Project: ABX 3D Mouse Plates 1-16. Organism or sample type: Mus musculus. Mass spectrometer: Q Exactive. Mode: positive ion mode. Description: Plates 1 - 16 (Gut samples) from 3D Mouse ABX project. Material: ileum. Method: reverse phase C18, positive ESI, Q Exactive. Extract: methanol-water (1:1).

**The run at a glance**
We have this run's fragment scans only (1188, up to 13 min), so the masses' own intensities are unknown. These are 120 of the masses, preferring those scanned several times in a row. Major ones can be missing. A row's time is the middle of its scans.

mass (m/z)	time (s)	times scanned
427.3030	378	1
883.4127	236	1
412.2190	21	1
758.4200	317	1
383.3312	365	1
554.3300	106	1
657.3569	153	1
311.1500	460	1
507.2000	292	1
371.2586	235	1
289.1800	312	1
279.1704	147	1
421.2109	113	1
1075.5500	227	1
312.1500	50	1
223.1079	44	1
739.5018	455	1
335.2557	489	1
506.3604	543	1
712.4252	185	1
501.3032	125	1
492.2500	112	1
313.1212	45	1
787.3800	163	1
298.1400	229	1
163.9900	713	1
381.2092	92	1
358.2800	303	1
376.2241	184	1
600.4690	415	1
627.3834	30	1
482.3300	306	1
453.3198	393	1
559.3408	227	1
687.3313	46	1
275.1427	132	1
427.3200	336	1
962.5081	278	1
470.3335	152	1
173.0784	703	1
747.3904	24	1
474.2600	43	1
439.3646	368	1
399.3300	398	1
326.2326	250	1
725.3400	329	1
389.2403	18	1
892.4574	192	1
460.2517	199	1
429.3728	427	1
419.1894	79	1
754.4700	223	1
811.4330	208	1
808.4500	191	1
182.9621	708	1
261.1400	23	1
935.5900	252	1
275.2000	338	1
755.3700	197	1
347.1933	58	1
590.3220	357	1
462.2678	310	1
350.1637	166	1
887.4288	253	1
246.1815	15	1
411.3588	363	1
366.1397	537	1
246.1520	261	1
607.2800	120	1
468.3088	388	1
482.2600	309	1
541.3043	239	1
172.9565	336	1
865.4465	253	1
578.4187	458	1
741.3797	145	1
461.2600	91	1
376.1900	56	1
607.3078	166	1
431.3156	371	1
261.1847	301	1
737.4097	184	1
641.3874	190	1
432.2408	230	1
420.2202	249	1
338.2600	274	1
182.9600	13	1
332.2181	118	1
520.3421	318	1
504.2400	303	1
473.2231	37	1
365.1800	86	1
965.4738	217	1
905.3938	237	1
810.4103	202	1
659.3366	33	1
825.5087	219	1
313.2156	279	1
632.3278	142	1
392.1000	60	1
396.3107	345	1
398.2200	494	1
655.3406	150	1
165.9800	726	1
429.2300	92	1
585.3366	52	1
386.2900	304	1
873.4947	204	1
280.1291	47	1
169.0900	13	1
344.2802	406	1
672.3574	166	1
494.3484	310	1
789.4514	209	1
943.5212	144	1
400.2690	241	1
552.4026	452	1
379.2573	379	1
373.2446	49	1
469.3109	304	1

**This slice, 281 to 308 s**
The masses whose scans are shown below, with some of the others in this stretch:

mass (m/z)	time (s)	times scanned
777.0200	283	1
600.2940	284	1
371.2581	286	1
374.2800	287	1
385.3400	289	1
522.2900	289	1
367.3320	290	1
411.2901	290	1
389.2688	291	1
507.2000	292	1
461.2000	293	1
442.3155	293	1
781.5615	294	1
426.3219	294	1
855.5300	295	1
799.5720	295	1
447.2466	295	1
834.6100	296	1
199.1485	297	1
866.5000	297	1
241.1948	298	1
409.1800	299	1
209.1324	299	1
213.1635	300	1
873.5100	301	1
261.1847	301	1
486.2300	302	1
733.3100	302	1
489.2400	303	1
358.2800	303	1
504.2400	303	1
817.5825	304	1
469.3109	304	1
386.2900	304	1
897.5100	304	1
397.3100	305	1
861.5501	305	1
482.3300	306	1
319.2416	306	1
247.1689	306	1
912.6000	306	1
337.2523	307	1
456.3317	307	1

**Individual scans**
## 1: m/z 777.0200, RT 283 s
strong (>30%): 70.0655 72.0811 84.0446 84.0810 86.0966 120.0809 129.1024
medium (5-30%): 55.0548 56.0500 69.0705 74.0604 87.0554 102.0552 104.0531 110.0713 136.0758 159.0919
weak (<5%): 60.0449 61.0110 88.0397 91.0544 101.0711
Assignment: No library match. No formula scored well. By mass alone: 159.0919 C10H11N2+, 136.0758 C8H10NO+, 120.0809 C8H10N+, 110.0713 C5H8N3+, 102.0552 C4H8NO2+, 87.0554 C3H7N2O+, 86.0966 C5H12N+, 84.0810 C5H10N+, 84.0446 C4H6NO+, 74.0604 C3H8NO+, 72.0811 C4H10N+, 70.0655 C4H8N+, 69.0705 C5H9+, 56.0500 C3H6N+, 55.0548 C4H7+.

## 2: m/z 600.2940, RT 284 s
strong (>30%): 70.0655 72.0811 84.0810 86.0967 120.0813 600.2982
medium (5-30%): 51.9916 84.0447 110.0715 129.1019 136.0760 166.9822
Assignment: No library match. No formula scored well. By mass alone: 136.0760 C8H10NO+, 120.0813 C8H10N+, 110.0715 C5H8N3+, 86.0967 C5H12N+, 84.0810 C5H10N+, 84.0447 C4H6NO+, 72.0811 C4H10N+, 70.0655 C4H8N+.

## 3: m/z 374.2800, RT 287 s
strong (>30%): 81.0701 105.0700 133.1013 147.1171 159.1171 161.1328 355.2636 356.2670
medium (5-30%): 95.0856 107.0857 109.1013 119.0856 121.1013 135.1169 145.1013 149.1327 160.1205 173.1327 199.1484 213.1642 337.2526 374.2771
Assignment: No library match. No formula scored well. By mass alone: 173.1327 C13H17+, 161.1328 C12H17+, 159.1171 C12H15+, 149.1327 C11H17+, 147.1171 C11H15+, 145.1013 C11H13+, 135.1169 C10H15+, 133.1013 C10H13+, 121.1013 C9H13+, 119.0856 C9H11+, 109.1013 C8H13+, 107.0857 C8H11+, 105.0700 C8H9+, 95.0856 C7H11+, 81.0701 C6H9+.

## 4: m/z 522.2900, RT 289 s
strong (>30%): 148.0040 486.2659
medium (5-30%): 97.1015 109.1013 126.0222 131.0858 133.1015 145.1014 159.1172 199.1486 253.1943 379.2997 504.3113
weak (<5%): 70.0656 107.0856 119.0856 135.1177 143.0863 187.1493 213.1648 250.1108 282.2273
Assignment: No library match. No formula scored well. By mass alone: 159.1172 C12H15+, 145.1014 C11H13+, 133.1015 C10H13+, 131.0858 C10H11+, 109.1013 C8H13+, 97.1015 C7H13+.

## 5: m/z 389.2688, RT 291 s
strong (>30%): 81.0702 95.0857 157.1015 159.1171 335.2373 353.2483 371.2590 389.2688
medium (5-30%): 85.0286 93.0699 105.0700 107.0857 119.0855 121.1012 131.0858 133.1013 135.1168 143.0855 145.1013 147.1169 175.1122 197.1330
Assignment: Likely formula C24H40O6 ([M+H-2H2O]+, ion C24H37O4+). Confidence 0.82.
Structure candidates, most likely first:
  3beta,7alpha,12alpha-Trihydroxychol-5-en-24-oic Acid, CC(CCC(=O)O)C1CCC2C3C(O)C=C4CC(O)CCC4(C)C3CC(O)C12C as [M+H-H2O]+, p=0.11
  CC(CCC(=O)O)C1CCC2C3C(O)C(O)C4CC(O)CCC4(C)C3CC(O)C12C as [M+H-2H2O]+, p=0.05
  CC(CCC(=O)O)C1CCC2C3C(=O)C(O)C4CC(O)CCC4(C)C3CCC12C as [M+H-H2O]+, p=0.04
  not listed, p=0.80
Annotated peaks:
  389.2688 C24H37O4+ (precursor)
  371.2590 C24H35O3+ (loss of H2O)
  353.2483 C24H33O2+ (loss of 2 H2O)
  335.2373 C24H31O+ (loss of 3 H2O)
  197.1330 C15H17+ (loss of C9H20O4)
  175.1122 C12H15O+
  159.1171 C12H15+
  157.1015 C12H13+
  147.1169 C11H15+
  145.1013 C11H13+
  143.0855 C11H11+
  135.1168 C10H15+
  133.1013 C10H13+
  131.0858 C10H11+
  121.1012 C9H13+
  119.0855 C9H11+
  107.0857 C8H11+
  105.0700 C8H9+
  95.0857 C7H11+
  93.0699 C7H9+
  85.0286 C4H5O2+
  81.0702 C6H9+

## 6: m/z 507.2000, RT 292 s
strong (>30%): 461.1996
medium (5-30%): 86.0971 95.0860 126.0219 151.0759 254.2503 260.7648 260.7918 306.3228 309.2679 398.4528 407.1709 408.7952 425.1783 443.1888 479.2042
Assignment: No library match. No formula scored well. By mass alone: 95.0860 C7H11+, 86.0971 C5H12N+.

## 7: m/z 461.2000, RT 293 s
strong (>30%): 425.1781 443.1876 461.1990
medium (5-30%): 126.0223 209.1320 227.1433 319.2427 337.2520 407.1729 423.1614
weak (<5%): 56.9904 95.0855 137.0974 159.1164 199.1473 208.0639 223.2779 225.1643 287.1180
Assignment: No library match. Ranked ion formulas (unconfirmed): C26H26FN4O3+, score 0.25. Precursor loses 2 H2O to 425.1781. By mass alone: 159.1164 C12H15+, 95.0855 C7H11+.

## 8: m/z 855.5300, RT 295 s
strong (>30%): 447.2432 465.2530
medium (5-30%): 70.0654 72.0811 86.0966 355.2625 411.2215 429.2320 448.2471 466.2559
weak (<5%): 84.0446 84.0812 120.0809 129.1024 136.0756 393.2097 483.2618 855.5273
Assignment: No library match. No formula scored well. By mass alone: 86.0966 C5H12N+, 72.0811 C4H10N+, 70.0654 C4H8N+.

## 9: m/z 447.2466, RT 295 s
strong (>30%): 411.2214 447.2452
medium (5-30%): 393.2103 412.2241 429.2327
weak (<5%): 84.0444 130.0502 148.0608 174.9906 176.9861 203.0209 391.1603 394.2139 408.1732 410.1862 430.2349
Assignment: Ion formula probably C28H32FN2O2+. This scan alone may not settle the call. Confidence 0.65.
Annotated peaks:
  447.2452 C28H32FN2O2+ (precursor)
  429.2327 C28H30FN2O+ (loss of H2O)
  411.2214 C28H29NO2+•

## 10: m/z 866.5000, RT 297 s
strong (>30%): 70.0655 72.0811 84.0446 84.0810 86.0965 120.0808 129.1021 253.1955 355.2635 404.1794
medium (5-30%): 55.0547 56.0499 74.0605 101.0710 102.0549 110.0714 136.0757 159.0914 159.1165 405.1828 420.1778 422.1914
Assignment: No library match. No formula scored well. By mass alone: 159.1165 C12H15+, 159.0914 C10H11N2+, 136.0757 C8H10NO+, 120.0808 C8H10N+, 110.0714 C5H8N3+, 102.0549 C4H8NO2+, 101.0710 C4H9N2O+, 86.0965 C5H12N+, 84.0810 C5H10N+, 84.0446 C4H6NO+, 74.0605 C3H8NO+, 72.0811 C4H10N+, 70.0655 C4H8N+, 56.0499 C3H6N+, 55.0547 C4H7+.

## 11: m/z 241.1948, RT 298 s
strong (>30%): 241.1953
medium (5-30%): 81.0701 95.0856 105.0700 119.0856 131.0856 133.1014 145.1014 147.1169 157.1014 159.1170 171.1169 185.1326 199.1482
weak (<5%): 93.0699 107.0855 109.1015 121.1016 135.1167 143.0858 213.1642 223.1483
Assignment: Likely formula C18H28O2 ([M+H-2H2O]+, ion C18H25+). Confidence 0.81.
Structure candidates, most likely first:
  19 norandrosterone, CC12CCC3C4CCC(O)CC4CCC3C1CCC2=O as [M+H-2H2O]+, p=0.26
  CC1=C2CCC3C4=C(CCC3C2CC1)CC(O)CC4 as [M+H-H2O]+, p=0.08
  CC12CCC3C4=C(CCCC4)CCC3C1CCC2=O as [M+H-H2O]+, p=0.03
  not listed, p=0.63
Annotated peaks:
  241.1953 C18H25+ (precursor)
  213.1642 C16H21+ (loss of C2H4)
  199.1482 C15H19+ (loss of C3H6)
  185.1326 C14H17+ (loss of C4H8)
  171.1169 C13H15+ (loss of C5H10)
  159.1170 C12H15+ (loss of C6H10)
  157.1014 C12H13+ (loss of C6H12)
  147.1169 C11H15+ (loss of C7H10)
  145.1014 C11H13+ (loss of C7H12)
  143.0858 C11H11+ (loss of C7H14)
  135.1167 C10H15+ (loss of C8H10)
  133.1014 C10H13+ (loss of C8H12)
  131.0856 C10H11+ (loss of C8H14)
  121.1016 C9H13+ (loss of C9H12)
  119.0856 C9H11+ (loss of C9H14)
  109.1015 C8H13+ (loss of C10H12)
  107.0855 C8H11+ (loss of C10H14)
  105.0700 C8H9+ (loss of C10H16)
  95.0856 C7H11+ (loss of C11H14)
  93.0699 C7H9+ (loss of C11H16)
  81.0701 C6H9+ (loss of C12H16)

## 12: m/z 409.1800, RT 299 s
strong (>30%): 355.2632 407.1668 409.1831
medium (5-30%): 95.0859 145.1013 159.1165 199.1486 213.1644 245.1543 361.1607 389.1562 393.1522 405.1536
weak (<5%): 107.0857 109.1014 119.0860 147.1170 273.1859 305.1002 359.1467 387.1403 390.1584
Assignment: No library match. No formula scored well. By mass alone: 159.1165 C12H15+, 147.1170 C11H15+, 145.1013 C11H13+, 109.1014 C8H13+, 107.0857 C8H11+, 95.0859 C7H11+.

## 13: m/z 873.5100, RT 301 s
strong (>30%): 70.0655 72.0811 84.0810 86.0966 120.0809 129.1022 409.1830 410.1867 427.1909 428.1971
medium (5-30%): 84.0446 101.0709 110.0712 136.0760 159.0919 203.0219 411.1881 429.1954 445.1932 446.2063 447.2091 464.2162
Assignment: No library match. No formula scored well. By mass alone: 159.0919 C10H11N2+, 136.0760 C8H10NO+, 120.0809 C8H10N+, 110.0712 C5H8N3+, 101.0709 C4H9N2O+, 86.0966 C5H12N+, 84.0810 C5H10N+, 84.0446 C4H6NO+, 72.0811 C4H10N+, 70.0655 C4H8N+.

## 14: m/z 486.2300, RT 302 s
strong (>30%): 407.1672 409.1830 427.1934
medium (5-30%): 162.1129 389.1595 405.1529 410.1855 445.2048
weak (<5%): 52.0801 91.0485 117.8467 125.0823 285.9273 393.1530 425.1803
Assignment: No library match. Ranked ion formulas (unconfirmed): C21H37NNaO10+, score 0.14. By mass alone: 162.1129 C7H16NO3+.

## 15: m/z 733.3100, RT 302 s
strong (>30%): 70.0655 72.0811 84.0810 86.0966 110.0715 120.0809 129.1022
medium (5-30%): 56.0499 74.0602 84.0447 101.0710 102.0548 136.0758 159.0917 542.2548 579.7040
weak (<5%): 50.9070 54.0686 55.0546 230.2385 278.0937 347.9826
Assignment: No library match. Ranked ion formulas (unconfirmed): C26H49N6O18+, score 0.22; C39H49N4O6S2+, score 0.18. By mass alone: 159.0917 C10H11N2+, 136.0758 C8H10NO+, 120.0809 C8H10N+, 110.0715 C5H8N3+, 102.0548 C4H8NO2+, 101.0710 C4H9N2O+, 86.0966 C5H12N+, 84.0810 C5H10N+, 84.0447 C4H6NO+, 74.0602 C3H8NO+, 72.0811 C4H10N+, 70.0655 C4H8N+, 56.0499 C3H6N+.

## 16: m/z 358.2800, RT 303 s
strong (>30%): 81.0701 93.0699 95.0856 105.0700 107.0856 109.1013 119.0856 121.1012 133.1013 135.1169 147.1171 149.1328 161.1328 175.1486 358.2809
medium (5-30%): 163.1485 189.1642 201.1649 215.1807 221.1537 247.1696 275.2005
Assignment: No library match. No formula scored well. By mass alone: 149.1328 C11H17+, 147.1171 C11H15+, 135.1169 C10H15+, 133.1013 C10H13+, 121.1012 C9H13+, 119.0856 C9H11+, 109.1013 C8H13+, 107.0856 C8H11+, 105.0700 C8H9+, 95.0856 C7H11+, 93.0699 C7H9+, 81.0701 C6H9+.

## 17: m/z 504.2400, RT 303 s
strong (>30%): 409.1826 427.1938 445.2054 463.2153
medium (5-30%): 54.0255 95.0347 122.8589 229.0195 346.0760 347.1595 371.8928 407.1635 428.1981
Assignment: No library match. Ranked ion formulas (unconfirmed): C18H38N3O13+, score 0.30. By mass alone: 95.0347 C3H3N4+.

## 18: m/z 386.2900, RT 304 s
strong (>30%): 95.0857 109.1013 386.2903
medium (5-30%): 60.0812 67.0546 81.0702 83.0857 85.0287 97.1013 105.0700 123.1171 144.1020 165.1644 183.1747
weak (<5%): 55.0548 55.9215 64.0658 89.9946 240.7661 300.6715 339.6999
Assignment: Likely formula C21H39NO5 ([M+H]+, ion C21H40NO5+). Confidence 0.82.
Annotated peaks:
  386.2903 C21H40NO5+ (precursor)
  183.1747 C12H23O+
  165.1644 C12H21+
  144.1020 C7H14NO2+
  123.1171 C9H15+
  109.1013 C8H13+
  105.0700 C8H9+
  97.1013 C7H13+
  95.0857 C7H11+
  85.0287 C4H5O2+
  83.0857 C6H11+
  81.0702 C6H9+
  67.0546 C5H7+
  60.0812 C3H10N+
  55.0548 C4H7+

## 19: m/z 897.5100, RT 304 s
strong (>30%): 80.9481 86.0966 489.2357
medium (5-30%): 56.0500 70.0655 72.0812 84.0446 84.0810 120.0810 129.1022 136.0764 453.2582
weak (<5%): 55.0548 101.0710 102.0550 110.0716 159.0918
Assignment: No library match. No formula scored well. By mass alone: 136.0764 C8H10NO+, 120.0810 C8H10N+, 86.0966 C5H12N+, 84.0810 C5H10N+, 84.0446 C4H6NO+, 72.0812 C4H10N+, 70.0655 C4H8N+, 56.0500 C3H6N+.

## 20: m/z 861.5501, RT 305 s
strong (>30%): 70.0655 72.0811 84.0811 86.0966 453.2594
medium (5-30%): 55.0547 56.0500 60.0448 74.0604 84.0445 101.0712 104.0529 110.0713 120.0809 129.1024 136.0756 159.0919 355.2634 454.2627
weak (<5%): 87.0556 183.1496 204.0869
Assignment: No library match. No formula scored well. By mass alone: 159.0919 C10H11N2+, 120.0809 C8H10N+, 110.0713 C5H8N3+, 101.0712 C4H9N2O+, 86.0966 C5H12N+, 84.0811 C5H10N+, 84.0445 C4H6NO+, 74.0604 C3H8NO+, 72.0811 C4H10N+, 70.0655 C4H8N+, 60.0448 C2H6NO+, 56.0500 C3H6N+, 55.0547 C4H7+.

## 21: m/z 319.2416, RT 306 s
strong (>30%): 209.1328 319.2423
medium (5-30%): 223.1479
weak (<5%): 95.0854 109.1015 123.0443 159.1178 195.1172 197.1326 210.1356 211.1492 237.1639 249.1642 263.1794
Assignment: Ion formula probably C24H31+. This scan alone may not settle the call. Confidence 0.74.
Annotated peaks:
  319.2423 C24H31+ (precursor)
  263.1794 C20H23+ (loss of C4H8)
  237.1639 C18H21+ (loss of C6H10)
  223.1479 C17H19+ (loss of C7H12)
  211.1492 C16H19+ (loss of C8H12)
  209.1328 C16H17+ (loss of C8H14)
  159.1178 C12H15+ (loss of C12H16)

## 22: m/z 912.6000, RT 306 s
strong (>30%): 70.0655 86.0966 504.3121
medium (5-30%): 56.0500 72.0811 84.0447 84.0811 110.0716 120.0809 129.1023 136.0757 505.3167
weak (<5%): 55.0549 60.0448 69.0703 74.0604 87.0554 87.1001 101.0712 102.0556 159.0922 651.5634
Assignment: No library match. No formula scored well. By mass alone: 136.0757 C8H10NO+, 120.0809 C8H10N+, 110.0716 C5H8N3+, 86.0966 C5H12N+, 84.0811 C5H10N+, 84.0447 C4H6NO+, 72.0811 C4H10N+, 70.0655 C4H8N+, 56.0500 C3H6N+.

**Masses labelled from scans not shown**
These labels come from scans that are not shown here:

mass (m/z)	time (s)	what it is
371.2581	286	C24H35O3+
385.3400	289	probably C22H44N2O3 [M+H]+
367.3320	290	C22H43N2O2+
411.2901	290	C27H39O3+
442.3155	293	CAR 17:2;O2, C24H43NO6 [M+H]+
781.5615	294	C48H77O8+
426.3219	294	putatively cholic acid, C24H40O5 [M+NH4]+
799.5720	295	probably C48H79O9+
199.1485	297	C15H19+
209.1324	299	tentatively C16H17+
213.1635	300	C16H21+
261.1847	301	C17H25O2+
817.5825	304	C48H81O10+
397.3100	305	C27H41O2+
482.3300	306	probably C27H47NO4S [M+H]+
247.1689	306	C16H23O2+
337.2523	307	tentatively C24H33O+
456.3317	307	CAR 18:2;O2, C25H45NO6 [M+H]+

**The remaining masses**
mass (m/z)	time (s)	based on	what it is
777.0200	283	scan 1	unassigned
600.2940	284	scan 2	unassigned
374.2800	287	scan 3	unassigned
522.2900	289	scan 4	unassigned
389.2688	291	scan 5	probably C24H40O6 [M+H-2H2O]+
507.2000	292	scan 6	unassigned
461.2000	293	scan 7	unassigned
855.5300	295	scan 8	unassigned
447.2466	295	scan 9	tentatively C28H32FN2O2+
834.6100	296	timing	probably [2M+NH4]+ of the molecule that gives 426.3219 (putatively cholic acid)
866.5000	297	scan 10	unassigned
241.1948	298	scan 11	probably C18H28O2 [M+H-2H2O]+
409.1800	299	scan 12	unassigned
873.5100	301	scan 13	unassigned
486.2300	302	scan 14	unassigned
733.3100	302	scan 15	unassigned
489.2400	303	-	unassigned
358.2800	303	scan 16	unassigned
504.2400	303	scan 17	unassigned
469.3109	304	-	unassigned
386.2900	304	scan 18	probably C21H39NO5 [M+H]+
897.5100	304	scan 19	unassigned
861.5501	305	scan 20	unassigned
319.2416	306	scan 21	tentatively C24H31+
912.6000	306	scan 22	unassigned

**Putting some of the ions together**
- At 294 s, 2 masses probably come from one molecule, putatively cholic acid (C24H40O5): 426.3219 [M+NH4]+ and 834.6100 [2M+NH4]+.